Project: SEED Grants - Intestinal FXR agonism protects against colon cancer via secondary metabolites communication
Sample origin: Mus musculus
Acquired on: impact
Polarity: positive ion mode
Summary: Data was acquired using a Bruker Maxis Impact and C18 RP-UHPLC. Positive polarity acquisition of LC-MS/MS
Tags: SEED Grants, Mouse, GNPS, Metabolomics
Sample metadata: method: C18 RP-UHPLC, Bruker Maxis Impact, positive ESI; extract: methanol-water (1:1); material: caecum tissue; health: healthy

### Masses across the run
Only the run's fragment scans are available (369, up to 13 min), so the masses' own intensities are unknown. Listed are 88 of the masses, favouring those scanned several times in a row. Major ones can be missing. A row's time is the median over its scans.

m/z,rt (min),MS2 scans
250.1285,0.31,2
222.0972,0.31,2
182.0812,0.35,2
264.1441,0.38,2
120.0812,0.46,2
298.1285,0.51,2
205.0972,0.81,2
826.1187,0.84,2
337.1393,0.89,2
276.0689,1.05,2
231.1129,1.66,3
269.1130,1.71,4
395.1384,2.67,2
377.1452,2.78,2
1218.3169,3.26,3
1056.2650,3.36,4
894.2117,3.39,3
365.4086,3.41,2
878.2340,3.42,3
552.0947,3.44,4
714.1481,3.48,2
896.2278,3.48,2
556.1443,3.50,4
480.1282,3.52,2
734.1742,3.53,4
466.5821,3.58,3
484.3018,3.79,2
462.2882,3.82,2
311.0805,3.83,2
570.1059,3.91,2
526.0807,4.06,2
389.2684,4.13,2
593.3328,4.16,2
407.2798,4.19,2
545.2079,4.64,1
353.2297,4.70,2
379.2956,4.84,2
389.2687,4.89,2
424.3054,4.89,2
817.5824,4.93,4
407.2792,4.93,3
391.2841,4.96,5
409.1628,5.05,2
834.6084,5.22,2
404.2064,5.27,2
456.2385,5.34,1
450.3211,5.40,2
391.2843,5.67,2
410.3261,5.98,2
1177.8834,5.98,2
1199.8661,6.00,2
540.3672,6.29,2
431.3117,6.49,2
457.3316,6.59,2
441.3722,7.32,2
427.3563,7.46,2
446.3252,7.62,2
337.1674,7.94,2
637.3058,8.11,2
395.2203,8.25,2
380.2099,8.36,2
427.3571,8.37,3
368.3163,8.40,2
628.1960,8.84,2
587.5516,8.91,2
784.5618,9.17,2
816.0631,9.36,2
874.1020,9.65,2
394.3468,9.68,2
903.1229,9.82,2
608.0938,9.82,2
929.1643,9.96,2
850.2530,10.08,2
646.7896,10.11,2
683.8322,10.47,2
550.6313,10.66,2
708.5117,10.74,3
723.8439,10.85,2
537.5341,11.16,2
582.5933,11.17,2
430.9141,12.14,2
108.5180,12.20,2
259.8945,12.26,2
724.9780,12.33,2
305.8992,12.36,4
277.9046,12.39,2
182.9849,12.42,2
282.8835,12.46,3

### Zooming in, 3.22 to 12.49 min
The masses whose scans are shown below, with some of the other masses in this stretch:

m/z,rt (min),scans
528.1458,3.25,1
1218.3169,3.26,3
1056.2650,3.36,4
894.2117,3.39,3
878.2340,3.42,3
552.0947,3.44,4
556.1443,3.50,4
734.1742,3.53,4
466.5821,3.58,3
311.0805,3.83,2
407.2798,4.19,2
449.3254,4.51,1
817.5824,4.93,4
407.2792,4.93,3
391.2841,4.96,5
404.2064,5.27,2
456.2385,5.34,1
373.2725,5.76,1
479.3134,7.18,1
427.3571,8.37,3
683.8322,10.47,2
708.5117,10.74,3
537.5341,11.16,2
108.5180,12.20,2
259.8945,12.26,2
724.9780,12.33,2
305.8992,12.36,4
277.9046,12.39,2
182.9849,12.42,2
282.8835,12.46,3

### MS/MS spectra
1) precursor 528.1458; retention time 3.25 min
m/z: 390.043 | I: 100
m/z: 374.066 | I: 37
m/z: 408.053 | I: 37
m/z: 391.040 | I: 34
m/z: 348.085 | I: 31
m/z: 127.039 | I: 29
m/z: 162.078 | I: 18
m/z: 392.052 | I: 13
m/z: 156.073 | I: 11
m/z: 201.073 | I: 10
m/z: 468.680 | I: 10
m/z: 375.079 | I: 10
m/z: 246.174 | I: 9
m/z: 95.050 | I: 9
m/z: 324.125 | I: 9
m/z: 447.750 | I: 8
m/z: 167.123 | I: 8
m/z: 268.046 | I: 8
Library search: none. No confident formula. Precursor loses C6H12O6 to 348.085. Low-mass fragments fit 162.078 C7H8N5+, 127.039 C6H7O3+, 95.050 C6H7O+.

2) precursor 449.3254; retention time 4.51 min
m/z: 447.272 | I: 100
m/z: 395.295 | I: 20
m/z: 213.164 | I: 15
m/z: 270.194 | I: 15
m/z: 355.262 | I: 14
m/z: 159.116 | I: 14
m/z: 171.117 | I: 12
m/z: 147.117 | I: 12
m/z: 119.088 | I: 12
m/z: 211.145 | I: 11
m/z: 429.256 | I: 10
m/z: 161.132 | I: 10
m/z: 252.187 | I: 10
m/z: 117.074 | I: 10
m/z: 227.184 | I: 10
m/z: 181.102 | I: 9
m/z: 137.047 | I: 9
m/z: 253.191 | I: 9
Tentative composition C27H45O5+. Much of the strong signal is not assigned to this ion.

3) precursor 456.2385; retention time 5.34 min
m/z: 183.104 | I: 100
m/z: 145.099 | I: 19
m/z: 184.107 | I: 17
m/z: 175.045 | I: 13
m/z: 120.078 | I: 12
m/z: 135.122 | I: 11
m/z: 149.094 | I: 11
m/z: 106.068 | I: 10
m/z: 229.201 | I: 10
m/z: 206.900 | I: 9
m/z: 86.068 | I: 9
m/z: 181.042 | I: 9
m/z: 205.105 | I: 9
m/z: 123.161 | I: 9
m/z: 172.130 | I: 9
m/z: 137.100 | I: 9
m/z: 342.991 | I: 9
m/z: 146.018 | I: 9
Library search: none. No confident formula.

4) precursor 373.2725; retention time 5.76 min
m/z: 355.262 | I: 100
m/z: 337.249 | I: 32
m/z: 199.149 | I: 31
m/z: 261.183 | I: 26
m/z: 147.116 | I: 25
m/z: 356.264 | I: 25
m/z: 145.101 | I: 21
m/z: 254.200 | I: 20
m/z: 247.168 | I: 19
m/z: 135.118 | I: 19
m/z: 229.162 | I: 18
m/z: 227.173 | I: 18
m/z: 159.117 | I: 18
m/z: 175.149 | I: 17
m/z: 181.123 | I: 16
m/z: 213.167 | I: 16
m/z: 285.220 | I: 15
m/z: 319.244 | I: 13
Composition C24H37O3+; not identified further.

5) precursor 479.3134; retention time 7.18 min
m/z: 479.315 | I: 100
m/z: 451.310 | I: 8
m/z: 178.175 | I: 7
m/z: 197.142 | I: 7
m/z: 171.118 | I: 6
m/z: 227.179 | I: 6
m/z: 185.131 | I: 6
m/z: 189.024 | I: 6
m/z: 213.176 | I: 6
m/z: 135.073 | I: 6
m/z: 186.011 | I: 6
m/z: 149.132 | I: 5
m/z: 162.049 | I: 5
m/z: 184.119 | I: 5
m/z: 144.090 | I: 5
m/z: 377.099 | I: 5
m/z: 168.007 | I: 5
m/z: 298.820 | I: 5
Tentative composition C29H44NaO4+. This ion alone may not settle the call.

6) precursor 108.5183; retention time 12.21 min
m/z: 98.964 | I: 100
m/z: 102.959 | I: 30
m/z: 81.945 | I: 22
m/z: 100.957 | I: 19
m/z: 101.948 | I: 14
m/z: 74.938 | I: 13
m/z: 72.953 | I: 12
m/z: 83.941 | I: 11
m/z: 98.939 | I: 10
Likely inorganic or metal-containing ion. A better scan would help confirm this. Confidence 0.78.

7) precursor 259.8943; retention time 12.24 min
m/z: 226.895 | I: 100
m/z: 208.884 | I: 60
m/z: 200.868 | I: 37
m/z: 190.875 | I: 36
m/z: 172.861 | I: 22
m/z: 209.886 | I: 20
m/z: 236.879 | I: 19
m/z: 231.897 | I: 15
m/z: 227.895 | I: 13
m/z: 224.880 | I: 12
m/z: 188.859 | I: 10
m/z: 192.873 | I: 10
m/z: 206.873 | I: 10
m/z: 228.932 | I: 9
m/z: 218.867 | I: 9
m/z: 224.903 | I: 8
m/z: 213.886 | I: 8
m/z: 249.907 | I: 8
Likely inorganic or metal-containing ion. Confidence 0.80.

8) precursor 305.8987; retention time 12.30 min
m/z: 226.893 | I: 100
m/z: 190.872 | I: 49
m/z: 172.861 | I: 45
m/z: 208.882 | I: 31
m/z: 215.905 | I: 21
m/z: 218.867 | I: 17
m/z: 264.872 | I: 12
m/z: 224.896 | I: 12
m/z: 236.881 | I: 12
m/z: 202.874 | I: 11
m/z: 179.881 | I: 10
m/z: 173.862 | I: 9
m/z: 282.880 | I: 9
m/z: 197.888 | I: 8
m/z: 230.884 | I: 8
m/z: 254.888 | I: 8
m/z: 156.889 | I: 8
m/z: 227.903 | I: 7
Likely inorganic or metal-containing ion. Confidence 0.80.

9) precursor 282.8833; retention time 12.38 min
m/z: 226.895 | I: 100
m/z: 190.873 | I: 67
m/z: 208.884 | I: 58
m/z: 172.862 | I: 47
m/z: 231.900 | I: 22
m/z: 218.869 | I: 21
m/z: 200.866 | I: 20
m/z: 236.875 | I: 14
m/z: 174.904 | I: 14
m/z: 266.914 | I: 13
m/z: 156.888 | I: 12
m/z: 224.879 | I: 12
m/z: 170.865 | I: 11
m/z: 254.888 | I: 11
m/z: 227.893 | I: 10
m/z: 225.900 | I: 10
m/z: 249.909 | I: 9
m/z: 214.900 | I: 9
Likely inorganic or metal-containing ion. Confidence 0.80.

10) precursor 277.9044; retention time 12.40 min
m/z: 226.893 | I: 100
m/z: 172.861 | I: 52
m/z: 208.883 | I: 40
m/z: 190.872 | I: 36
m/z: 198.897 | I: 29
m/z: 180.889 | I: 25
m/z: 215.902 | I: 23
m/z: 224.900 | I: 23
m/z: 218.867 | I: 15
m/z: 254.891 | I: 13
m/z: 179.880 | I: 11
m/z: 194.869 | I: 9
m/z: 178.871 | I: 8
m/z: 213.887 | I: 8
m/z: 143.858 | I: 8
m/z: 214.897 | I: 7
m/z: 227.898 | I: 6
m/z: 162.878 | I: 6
Likely inorganic or metal-containing ion. Confidence 0.80.

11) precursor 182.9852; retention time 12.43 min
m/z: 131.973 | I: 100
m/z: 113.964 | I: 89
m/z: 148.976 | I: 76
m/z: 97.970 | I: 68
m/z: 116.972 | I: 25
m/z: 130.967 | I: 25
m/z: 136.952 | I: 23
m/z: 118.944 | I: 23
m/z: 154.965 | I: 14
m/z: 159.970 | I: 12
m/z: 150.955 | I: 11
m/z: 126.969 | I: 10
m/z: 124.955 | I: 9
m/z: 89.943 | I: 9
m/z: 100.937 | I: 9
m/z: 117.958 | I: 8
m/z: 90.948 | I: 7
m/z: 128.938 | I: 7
Likely inorganic or metal-containing ion. Confidence 0.80.

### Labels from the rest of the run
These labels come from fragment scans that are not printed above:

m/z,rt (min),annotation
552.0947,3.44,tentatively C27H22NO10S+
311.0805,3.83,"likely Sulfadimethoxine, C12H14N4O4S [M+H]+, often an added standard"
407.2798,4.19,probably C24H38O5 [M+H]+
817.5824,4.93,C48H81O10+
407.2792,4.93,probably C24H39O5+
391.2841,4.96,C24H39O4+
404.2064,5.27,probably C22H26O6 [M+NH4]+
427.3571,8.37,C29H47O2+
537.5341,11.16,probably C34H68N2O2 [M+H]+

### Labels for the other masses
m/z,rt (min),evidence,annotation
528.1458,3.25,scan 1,not assigned
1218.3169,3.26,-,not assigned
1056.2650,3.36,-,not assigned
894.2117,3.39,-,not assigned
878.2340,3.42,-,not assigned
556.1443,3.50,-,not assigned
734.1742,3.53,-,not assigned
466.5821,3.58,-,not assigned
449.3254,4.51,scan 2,tentatively C27H45O5+ (the spectrum may be mixed)
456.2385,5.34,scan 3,not assigned
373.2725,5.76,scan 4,probably C24H37O3+
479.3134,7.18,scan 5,tentatively C29H44NaO4+
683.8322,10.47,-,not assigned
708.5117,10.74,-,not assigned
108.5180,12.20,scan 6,probably an inorganic or metal-containing ion
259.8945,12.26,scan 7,probably an inorganic or metal-containing ion
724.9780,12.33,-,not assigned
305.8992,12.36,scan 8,probably an inorganic or metal-containing ion
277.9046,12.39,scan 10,probably an inorganic or metal-containing ion
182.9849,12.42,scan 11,probably an inorganic or metal-containing ion
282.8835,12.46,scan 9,probably an inorganic or metal-containing ion